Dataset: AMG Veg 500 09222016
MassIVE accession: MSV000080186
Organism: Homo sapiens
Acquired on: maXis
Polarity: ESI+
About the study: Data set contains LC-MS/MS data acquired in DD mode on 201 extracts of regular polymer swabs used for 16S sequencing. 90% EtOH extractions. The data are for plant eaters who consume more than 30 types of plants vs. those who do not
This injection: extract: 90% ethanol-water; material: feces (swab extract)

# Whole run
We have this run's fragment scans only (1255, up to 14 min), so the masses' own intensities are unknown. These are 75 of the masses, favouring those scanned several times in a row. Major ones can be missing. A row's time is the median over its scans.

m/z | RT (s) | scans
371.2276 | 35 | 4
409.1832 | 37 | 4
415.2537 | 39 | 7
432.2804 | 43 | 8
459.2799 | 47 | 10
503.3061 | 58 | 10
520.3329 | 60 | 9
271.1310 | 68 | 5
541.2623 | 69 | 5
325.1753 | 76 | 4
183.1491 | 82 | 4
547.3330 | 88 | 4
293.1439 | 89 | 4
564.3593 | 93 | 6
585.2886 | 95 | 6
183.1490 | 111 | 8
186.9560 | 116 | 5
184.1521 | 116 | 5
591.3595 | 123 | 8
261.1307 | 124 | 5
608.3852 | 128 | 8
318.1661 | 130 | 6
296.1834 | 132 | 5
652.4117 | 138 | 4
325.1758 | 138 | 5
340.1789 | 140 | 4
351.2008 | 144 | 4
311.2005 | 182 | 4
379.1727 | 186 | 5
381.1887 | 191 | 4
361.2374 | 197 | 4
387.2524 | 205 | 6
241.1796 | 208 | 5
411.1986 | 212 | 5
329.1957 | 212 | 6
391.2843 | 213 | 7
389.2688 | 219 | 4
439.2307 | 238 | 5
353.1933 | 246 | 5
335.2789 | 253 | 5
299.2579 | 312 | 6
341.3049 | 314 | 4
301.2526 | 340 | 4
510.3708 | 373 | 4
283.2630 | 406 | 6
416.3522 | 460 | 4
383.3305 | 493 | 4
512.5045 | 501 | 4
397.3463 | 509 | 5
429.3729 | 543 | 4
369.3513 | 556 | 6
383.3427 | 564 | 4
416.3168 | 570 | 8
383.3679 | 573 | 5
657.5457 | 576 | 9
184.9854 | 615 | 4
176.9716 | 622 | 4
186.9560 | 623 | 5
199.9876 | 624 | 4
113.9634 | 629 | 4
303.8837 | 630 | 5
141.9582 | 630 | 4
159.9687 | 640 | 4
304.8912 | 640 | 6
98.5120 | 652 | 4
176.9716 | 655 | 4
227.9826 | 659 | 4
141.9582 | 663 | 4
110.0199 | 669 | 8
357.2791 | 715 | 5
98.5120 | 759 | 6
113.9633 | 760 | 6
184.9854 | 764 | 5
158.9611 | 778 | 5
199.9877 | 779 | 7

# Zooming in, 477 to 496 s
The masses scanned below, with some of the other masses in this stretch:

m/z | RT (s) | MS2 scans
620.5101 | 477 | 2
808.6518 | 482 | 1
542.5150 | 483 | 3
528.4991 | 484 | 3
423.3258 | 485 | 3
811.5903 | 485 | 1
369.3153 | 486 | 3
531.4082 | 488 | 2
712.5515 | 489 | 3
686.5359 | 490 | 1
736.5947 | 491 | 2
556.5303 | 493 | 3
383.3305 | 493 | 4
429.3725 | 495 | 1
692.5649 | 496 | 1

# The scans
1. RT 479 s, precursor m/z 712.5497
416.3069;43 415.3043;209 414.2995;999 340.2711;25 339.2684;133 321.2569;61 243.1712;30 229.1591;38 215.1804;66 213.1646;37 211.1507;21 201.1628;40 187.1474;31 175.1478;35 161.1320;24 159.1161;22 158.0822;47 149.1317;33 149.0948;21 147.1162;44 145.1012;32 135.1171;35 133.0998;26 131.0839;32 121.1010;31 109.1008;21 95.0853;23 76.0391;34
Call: [M+H]+ of C44H73NO6; a weak lead is CCCCCC=CCC=CCCCCCCCC(=O)OC1CCC2(C)C(CCC3C2CC(O)C2(C)C(C(C)CCC(=O)NCC(=O)O)CCC32)C1 or something close to it. Likely class: Steroids and steroid derivatives.
Peaks:
  m/z 147.1162 C11H15+
  m/z 201.1628 C15H21+
  m/z 321.2569 C24H33+
  m/z 339.2684 C24H35O+
  m/z 414.2995 C26H40NO3+
Candidates for C44H73NO6 [M+H]+, with the chance of each:
  CCCCCC=CCC=CCCCCCCCC(=O)OC1CCC2(C)C(CCC3C2CC(O)C2(C)C(C(C)CCC(=O)NCC(=O)O)CCC32)C1, p=41%
  CCCCCC=CCC=CCCCCCCCC(=O)OC1CCC2(C)C(C1)CC(O)C1C2CCC2(C)C(C(C)CCC(=O)NCC(=O)O)CCC12 (in silico), p=6%
  not listed, p=53%

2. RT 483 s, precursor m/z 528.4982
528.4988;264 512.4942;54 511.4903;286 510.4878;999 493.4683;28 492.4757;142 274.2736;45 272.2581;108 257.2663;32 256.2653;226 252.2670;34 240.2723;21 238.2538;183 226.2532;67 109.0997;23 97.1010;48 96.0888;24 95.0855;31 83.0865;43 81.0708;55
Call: Tentatively the lipid Cer 32:0;O3 (C32H65NO4, [M+H]+).
Peaks:
  m/z 97.1010 C7H13+
  m/z 226.2532 C15H32N+
  m/z 272.2581 C16H34NO2+
  m/z 274.2736 C16H36NO2+
  m/z 492.4757 C32H62NO2+ (loss of 2 H2O)
  m/z 510.4878 C32H64NO3+ (loss of H2O)
  m/z 528.4988 precursor

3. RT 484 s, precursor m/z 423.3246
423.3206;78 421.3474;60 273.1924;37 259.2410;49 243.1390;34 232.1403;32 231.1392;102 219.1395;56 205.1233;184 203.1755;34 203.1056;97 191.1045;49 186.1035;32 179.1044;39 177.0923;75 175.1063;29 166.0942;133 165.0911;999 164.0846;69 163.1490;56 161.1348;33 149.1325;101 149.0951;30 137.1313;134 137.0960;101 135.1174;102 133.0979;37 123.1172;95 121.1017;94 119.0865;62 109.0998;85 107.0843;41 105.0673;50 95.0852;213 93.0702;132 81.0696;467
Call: Composition C29H43O2+; not identified further. Likely class: Prenol lipids.
Peaks:
  m/z 81.0696 C6H9+
  m/z 93.0702 C7H9+
  m/z 95.0852 C7H11+
  m/z 121.1017 C9H13+
  m/z 123.1172 C9H15+
  m/z 135.1174 C10H15+
  m/z 137.0960 C9H13O+
  m/z 137.1313 C10H17+
  m/z 149.1325 C11H17+
  m/z 165.0911 C10H13O2+
  m/z 203.1056 C13H15O2+
  m/z 259.2410 C19H31+
  m/z 423.3206 precursor

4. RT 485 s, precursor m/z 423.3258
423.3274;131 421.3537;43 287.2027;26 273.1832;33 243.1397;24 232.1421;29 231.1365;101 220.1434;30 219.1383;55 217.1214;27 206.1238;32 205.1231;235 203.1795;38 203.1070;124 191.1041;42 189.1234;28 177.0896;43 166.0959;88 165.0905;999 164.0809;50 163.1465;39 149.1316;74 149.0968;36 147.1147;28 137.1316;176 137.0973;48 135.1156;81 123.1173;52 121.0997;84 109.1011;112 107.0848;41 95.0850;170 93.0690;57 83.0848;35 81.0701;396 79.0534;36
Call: Composition C29H43O2+; not identified further.
Peaks:
  m/z 81.0701 C6H9+
  m/z 93.0690 C7H9+
  m/z 95.0850 C7H11+
  m/z 107.0848 C8H11+
  m/z 109.1011 C8H13+
  m/z 123.1173 C9H15+
  m/z 135.1156 C10H15+
  m/z 137.1316 C10H17+
  m/z 149.1316 C11H17+
  m/z 165.0905 C10H13O2+
  m/z 203.1070 C13H15O2+
  m/z 219.1383 C14H19O2+
  m/z 231.1365 C15H19O2+
  m/z 423.3274 precursor

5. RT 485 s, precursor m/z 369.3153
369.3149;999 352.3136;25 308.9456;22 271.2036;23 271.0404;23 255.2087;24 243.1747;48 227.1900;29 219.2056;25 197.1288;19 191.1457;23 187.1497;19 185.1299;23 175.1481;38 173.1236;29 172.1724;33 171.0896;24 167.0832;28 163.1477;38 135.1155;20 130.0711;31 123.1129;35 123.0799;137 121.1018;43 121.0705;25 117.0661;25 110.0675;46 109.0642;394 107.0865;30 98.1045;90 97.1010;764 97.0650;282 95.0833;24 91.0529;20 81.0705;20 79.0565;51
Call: Ion C26H41O+, likely [M+H]+ of C26H40O; structure open. Likely class: Steroids and steroid derivatives.
Peaks:
  m/z 97.0650 C6H9O+
  m/z 97.1010 C7H13+
  m/z 109.0642 C7H9O+
  m/z 121.1018 C9H13+
  m/z 123.0799 C8H11O+
  m/z 163.1477 C12H19+
  m/z 175.1481 C13H19+
  m/z 243.1747 C17H23O+
  m/z 369.3149 precursor
Candidates for C26H40O [M+H]+, with the chance of each:
  26,27-Dinorergosta-4,22-dien-3-one, CC(C)C=CC(C)C1CCC2C3CCC4=CC(=O)CCC4(C)C3CCC12C, p=31%
  C=CCCCC(C)C1CCC2C3CCC4=CC(=O)CCC4(C)C3CCC12C, p=6%
  not listed, p=63%

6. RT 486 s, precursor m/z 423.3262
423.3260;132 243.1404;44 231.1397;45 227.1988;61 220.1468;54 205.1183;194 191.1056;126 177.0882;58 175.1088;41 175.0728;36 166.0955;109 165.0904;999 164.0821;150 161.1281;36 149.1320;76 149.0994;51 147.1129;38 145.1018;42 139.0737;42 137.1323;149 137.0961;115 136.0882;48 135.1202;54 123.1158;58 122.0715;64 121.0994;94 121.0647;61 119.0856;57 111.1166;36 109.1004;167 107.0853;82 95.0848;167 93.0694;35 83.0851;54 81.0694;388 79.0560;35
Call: Composition C29H43O2+; not identified further. Likely class: Prenol lipids.
Peaks:
  m/z 81.0694 C6H9+
  m/z 83.0851 C6H11+
  m/z 95.0848 C7H11+
  m/z 107.0853 C8H11+
  m/z 109.1004 C8H13+
  m/z 119.0856 C9H11+
  m/z 121.0647 C8H9O+
  m/z 123.1158 C9H15+
  m/z 137.0961 C9H13O+
  m/z 137.1323 C10H17+
  m/z 145.1018 C11H13+
  m/z 149.1320 C11H17+
  m/z 164.0821 C10H12O2+•
  m/z 165.0904 C10H13O2+
  m/z 191.1056 C12H15O2+
  m/z 423.3260 precursor

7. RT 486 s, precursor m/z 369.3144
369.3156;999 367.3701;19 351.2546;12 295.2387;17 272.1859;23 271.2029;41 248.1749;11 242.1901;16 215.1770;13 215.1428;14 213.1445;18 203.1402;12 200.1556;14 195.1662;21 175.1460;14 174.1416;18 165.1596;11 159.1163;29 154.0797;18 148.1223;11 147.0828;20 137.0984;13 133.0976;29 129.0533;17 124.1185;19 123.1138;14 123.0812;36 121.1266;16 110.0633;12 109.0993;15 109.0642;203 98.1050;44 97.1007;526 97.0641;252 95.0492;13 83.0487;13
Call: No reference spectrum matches. Formula candidates: C26H41O+, score 0.63. Under C26H41O+: peaks explained: 159.1163 C12H15+, 109.0642 C7H9O+, 97.1007 C7H13+, 97.0641 C6H9O+.

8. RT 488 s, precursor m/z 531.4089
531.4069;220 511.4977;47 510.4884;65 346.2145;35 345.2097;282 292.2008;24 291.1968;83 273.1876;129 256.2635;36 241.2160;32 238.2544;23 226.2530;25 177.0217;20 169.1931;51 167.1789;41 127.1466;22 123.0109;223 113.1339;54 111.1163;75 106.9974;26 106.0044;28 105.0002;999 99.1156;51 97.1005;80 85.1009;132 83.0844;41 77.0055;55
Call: [M+H]+ of C30H58O5S; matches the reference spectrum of C(C)CCCCCCCCCCOC(=O)CCSCCC(=O)OCCCCCCC(O)CCCCC. Chain isomers are possible. Class: Organic acids and derivatives > Carboxylic acids and derivatives.
Peaks:
  m/z 77.0055 C2H5OS+
  m/z 83.0844 C6H11+
  m/z 85.1009 C6H13+
  m/z 97.1005 C7H13+
  m/z 99.1156 C7H15+
  m/z 105.0002 C3H5O2S+
  m/z 111.1163 C8H15+
  m/z 123.0109 C3H7O3S+
  m/z 167.1789 C12H23+
  m/z 177.0217 C6H9O4S+
  m/z 241.2160 C15H29O2+
  m/z 273.1876 C15H29O2S+
  m/z 345.2097 C18H33O4S+
  m/z 531.4069 precursor

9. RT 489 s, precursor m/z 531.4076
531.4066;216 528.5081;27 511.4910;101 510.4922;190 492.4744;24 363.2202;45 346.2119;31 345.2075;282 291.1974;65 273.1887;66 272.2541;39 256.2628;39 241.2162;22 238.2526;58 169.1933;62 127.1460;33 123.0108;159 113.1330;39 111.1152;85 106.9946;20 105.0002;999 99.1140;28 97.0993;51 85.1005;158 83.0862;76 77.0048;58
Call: [M+H]+ of C30H58O5S; probably CCCCCCCCCCCCOC(=O)CCSCCC(=O)OCCCCCCC(O)CCCCC or a near isomer. Likely class: Carboxylic acids and derivatives.
Peaks:
  m/z 77.0048 C2H5OS+
  m/z 83.0862 C6H11+
  m/z 85.1005 C6H13+
  m/z 105.0002 C3H5O2S+
  m/z 123.0108 C3H7O3S+
  m/z 273.1887 C15H29O2S+
  m/z 291.1974 C15H31O3S+
  m/z 363.2202 C18H35O5S+
  m/z 531.4066 precursor

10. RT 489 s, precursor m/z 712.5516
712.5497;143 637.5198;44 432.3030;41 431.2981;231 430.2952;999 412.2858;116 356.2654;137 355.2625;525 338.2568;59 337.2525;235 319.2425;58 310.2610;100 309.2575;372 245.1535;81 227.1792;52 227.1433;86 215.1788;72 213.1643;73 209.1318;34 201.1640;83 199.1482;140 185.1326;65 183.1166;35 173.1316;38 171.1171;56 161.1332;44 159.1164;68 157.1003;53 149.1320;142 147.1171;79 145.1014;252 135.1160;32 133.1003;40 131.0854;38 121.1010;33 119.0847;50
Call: Ion C44H74NO6+, likely [M+H]+ of C44H73NO6; structure open. Likely class: Steroids and steroid derivatives.
Peaks:
  m/z 119.0847 C9H11+
  m/z 145.1014 C11H13+
  m/z 147.1171 C11H15+
  m/z 149.1320 C11H17+
  m/z 157.1003 C12H13+
  m/z 159.1164 C12H15+
  m/z 171.1171 C13H15+
  m/z 185.1326 C14H17+
  m/z 199.1482 C15H19+
  m/z 201.1640 C15H21+
  m/z 213.1643 C16H21+
  m/z 215.1788 C16H23+
  m/z 227.1433 C16H19O+
  m/z 227.1792 C17H23+
  m/z 245.1535 C16H21O2+
  m/z 309.2575 C23H33+
  m/z 337.2525 C24H33O+
  m/z 355.2625 C24H35O2+
  m/z 430.2952 C26H40NO4+
  m/z 637.5198 C42H69O4+ (loss of C2H5NO2)
  m/z 712.5497 precursor
Candidates for C44H73NO6 [M+H]+, with the chance of each:
  CCCCCCCCC=CCCCCCCCC(=O)OC1CCC2(C)C(CCC3C2CC(=O)C2(C)C(C(C)CCC(=O)NCC(=O)O)CCC32)C1 (in silico), p=16%
  not listed, p=84%

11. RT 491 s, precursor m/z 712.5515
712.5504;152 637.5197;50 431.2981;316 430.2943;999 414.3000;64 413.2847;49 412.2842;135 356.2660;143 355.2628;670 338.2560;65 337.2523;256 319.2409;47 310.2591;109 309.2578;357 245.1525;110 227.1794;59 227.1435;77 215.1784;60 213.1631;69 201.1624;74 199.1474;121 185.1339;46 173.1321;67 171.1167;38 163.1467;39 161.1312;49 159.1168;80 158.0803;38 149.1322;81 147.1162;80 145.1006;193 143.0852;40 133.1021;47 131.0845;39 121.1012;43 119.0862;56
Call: Ion C44H74NO6+, likely [M+H]+ of C44H73NO6; structure open. Likely class: Steroids and steroid derivatives.
Peaks:
  m/z 119.0862 C9H11+
  m/z 121.1012 C9H13+
  m/z 143.0852 C11H11+
  m/z 145.1006 C11H13+
  m/z 147.1162 C11H15+
  m/z 149.1322 C11H17+
  m/z 159.1168 C12H15+
  m/z 161.1312 C12H17+
  m/z 173.1321 C13H17+
  m/z 199.1474 C15H19+
  m/z 201.1624 C15H21+
  m/z 213.1631 C16H21+
  m/z 215.1784 C16H23+
  m/z 227.1435 C16H19O+
  m/z 227.1794 C17H23+
  m/z 245.1525 C16H21O2+
  m/z 309.2578 C23H33+
  m/z 319.2409 C24H31+
  m/z 337.2523 C24H33O+
  m/z 355.2628 C24H35O2+
  m/z 412.2842 C26H38NO3+
  m/z 414.3000 C26H40NO3+
  m/z 430.2943 C26H40NO4+
  m/z 637.5197 C42H69O4+ (loss of C2H5NO2)
  m/z 712.5504 precursor
Candidates for C44H73NO6 [M+H]+, with the chance of each:
  CCCCCCCCC=CCCCCCCCC(=O)OC1CCC2(C)C(CCC3C2CC(=O)C2(C)C(C(C)CCC(=O)NCC(=O)O)CCC32)C1 (in silico), p=16%
  not listed, p=84%

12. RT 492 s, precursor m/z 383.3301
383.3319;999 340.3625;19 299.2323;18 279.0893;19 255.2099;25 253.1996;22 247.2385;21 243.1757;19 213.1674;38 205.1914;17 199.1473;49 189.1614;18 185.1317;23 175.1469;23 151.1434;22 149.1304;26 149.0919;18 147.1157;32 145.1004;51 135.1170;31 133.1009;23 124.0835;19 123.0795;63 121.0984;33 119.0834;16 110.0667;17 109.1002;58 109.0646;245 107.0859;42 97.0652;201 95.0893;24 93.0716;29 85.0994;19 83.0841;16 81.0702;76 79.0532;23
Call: Composition C27H43O+; not identified further. Likely class: Steroids and steroid derivatives.
Peaks:
  m/z 79.0532 C6H7+
  m/z 81.0702 C6H9+
  m/z 97.0652 C6H9O+
  m/z 107.0859 C8H11+
  m/z 109.0646 C7H9O+
  m/z 109.1002 C8H13+
  m/z 123.0795 C8H11O+
  m/z 133.1009 C10H13+
  m/z 135.1170 C10H15+
  m/z 145.1004 C11H13+
  m/z 147.1157 C11H15+
  m/z 175.1469 C13H19+
  m/z 185.1317 C14H17+
  m/z 199.1473 C15H19+
  m/z 255.2099 C19H27+
  m/z 383.3319 precursor

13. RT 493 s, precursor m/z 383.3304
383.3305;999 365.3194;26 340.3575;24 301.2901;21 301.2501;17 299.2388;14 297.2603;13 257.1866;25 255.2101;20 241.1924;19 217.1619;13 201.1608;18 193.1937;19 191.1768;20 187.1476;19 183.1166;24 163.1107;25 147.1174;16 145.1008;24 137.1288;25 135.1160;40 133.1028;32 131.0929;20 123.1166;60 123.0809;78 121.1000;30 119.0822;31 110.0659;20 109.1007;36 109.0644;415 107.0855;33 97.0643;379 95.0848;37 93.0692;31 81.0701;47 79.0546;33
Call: Composition C27H43O+; not identified further. Likely class: Steroids and steroid derivatives.
Peaks:
  m/z 79.0546 C6H7+
  m/z 81.0701 C6H9+
  m/z 93.0692 C7H9+
  m/z 95.0848 C7H11+
  m/z 97.0643 C6H9O+
  m/z 107.0855 C8H11+
  m/z 109.0644 C7H9O+
  m/z 109.1007 C8H13+
  m/z 121.1000 C9H13+
  m/z 123.0809 C8H11O+
  m/z 123.1166 C9H15+
  m/z 135.1160 C10H15+
  m/z 145.1008 C11H13+
  m/z 163.1107 C11H15O+
  m/z 183.1166 C14H15+
  m/z 187.1476 C14H19+
  m/z 193.1937 C14H25+
  m/z 255.2101 C19H27+
  m/z 365.3194 C27H41+ (loss of H2O)
  m/z 383.3305 precursor

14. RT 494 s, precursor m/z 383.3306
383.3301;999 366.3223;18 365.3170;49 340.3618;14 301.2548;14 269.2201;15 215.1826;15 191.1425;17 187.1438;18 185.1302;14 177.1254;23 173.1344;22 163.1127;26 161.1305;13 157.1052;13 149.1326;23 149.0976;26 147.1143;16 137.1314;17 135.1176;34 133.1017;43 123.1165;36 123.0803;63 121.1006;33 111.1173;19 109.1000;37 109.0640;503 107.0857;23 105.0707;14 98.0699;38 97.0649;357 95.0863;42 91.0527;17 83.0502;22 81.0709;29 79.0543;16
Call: Composition C27H43O+; not identified further. Likely class: Steroids and steroid derivatives.
Peaks:
  m/z 97.0649 C6H9O+
  m/z 107.0857 C8H11+
  m/z 109.0640 C7H9O+
  m/z 109.1000 C8H13+
  m/z 121.1006 C9H13+
  m/z 123.0803 C8H11O+
  m/z 123.1165 C9H15+
  m/z 133.1017 C10H13+
  m/z 149.1326 C11H17+
  m/z 383.3301 precursor

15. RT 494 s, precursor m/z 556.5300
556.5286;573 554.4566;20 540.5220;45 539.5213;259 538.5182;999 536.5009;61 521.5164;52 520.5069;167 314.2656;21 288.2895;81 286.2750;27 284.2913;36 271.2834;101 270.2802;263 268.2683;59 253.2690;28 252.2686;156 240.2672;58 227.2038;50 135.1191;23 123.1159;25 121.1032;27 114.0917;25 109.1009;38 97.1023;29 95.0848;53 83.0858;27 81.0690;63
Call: Ion C34H70NO4+, likely [M+H]+ of C34H69NO4; structure open. Likely class: Sphingolipids.
Peaks:
  m/z 81.0690 C6H9+
  m/z 95.0848 C7H11+
  m/z 240.2672 C16H34N+
  m/z 252.2686 C17H34N+
  m/z 288.2895 C17H38NO2+
  m/z 520.5069 C34H66NO2+ (loss of 2 H2O)
  m/z 538.5182 C34H68NO3+ (loss of H2O)
  m/z 556.5286 precursor

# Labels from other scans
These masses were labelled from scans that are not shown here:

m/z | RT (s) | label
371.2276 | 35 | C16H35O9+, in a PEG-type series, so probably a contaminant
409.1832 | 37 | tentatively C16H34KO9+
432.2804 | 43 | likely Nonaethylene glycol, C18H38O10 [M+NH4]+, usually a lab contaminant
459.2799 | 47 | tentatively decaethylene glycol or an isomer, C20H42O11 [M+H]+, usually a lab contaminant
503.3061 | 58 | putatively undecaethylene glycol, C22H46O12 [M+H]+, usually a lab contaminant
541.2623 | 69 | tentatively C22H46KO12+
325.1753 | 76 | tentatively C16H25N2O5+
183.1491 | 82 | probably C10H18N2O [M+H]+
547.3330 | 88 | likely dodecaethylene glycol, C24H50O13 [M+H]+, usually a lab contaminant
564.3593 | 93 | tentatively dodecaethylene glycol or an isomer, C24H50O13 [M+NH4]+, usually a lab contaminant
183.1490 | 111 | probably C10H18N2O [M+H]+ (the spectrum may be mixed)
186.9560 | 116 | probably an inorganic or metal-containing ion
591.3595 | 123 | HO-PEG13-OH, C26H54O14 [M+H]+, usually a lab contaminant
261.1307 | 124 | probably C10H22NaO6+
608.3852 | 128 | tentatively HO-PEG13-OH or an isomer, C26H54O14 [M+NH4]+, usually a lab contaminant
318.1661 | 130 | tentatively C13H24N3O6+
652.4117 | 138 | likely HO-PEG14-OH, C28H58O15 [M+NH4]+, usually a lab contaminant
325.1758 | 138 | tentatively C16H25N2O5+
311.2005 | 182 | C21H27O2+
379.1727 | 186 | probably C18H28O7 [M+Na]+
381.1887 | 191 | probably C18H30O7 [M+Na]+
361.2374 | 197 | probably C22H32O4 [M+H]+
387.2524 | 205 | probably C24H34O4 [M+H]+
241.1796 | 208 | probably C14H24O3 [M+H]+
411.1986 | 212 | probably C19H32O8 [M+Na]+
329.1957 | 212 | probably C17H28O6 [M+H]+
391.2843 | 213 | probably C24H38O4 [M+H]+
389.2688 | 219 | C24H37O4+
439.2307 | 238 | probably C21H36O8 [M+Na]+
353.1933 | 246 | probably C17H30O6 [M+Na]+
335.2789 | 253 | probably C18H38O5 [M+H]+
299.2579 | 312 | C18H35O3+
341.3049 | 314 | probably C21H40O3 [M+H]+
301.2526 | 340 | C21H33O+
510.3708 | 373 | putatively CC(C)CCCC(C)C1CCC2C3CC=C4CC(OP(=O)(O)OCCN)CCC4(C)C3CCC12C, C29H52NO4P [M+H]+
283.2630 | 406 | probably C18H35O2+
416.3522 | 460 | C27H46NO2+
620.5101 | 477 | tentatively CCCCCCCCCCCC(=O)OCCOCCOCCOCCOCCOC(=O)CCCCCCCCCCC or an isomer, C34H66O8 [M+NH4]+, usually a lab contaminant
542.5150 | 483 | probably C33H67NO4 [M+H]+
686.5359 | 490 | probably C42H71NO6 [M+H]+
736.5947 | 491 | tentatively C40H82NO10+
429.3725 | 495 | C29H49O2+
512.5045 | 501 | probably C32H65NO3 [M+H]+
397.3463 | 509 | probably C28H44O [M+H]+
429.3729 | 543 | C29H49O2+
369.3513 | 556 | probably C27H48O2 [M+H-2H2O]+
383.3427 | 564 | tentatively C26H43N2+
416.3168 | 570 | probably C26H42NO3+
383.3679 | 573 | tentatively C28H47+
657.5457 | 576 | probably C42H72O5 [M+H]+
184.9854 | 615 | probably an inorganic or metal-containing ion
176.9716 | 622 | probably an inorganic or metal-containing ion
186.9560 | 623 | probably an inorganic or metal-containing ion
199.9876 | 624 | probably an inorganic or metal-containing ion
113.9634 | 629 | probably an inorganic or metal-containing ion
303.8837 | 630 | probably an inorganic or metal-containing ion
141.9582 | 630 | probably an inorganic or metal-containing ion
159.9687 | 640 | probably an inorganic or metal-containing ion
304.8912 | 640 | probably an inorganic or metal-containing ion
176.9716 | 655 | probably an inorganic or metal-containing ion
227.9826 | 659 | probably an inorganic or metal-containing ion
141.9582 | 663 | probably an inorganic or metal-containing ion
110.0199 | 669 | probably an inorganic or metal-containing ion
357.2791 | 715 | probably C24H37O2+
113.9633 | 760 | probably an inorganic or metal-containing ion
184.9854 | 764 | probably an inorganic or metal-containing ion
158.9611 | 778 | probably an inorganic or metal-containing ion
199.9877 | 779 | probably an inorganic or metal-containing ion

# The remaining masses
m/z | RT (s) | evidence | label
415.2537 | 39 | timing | probably [M+H]+ of the molecule that gives 432.2804 (likely Nonaethylene glycol), usually a lab contaminant
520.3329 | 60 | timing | probably [M+NH4]+ of the molecule that gives 503.3061 (putatively undecaethylene glycol), usually a lab contaminant
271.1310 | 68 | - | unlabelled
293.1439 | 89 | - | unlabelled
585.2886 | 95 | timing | probably [M+K]+ of the molecule that gives 564.3593 (tentatively dodecaethylene glycol or an isomer), usually a lab contaminant
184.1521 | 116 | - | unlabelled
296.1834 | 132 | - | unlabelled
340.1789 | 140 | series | probably an ethoxylated polymer, in a series 44.026 Da apart in neutral mass
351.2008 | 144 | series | probably an ethoxylated polymer, in a series 44.026 Da apart in neutral mass
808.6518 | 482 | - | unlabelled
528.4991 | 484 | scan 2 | tentatively Cer 32:0;O3, C32H65NO4 [M+H]+
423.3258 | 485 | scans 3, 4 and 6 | C29H43O2+
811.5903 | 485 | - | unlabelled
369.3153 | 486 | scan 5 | probably C26H40O [M+H]+
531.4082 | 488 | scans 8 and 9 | putatively CCCCCCCCCCCCOC(=O)CCSCCC(=O)OCCCCCCC(O)CCCCC or an isomer, C30H58O5S [M+H]+, usually a lab contaminant
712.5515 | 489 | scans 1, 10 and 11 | tentatively CCCCCC=CCC=CCCCCCCCC(=O)OC1CCC2(C)C(CCC3C2CC(O)C2(C)C(C(C)CCC(=O)NCC(=O)O)CCC32)C1 or an isomer, C44H73NO6 [M+H]+
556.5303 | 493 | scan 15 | probably C34H69NO4 [M+H]+
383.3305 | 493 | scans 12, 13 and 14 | C27H43O+
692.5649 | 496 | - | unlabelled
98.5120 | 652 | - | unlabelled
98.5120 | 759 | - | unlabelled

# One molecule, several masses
- At 43 s, 2 masses probably come from one molecule, likely Nonaethylene glycol (C18H38O10), usually a lab contaminant: 432.2804 [M+NH4]+ and 415.2537 [M+H]+.
- At 58 s, 2 masses probably come from one molecule, putatively undecaethylene glycol (C22H46O12), usually a lab contaminant: 503.3061 [M+H]+ and 520.3329 [M+NH4]+.
- At 93 s, 2 masses probably come from one molecule, tentatively dodecaethylene glycol or an isomer (C24H50O13), usually a lab contaminant: 564.3593 [M+NH4]+ and 585.2886 [M+K]+.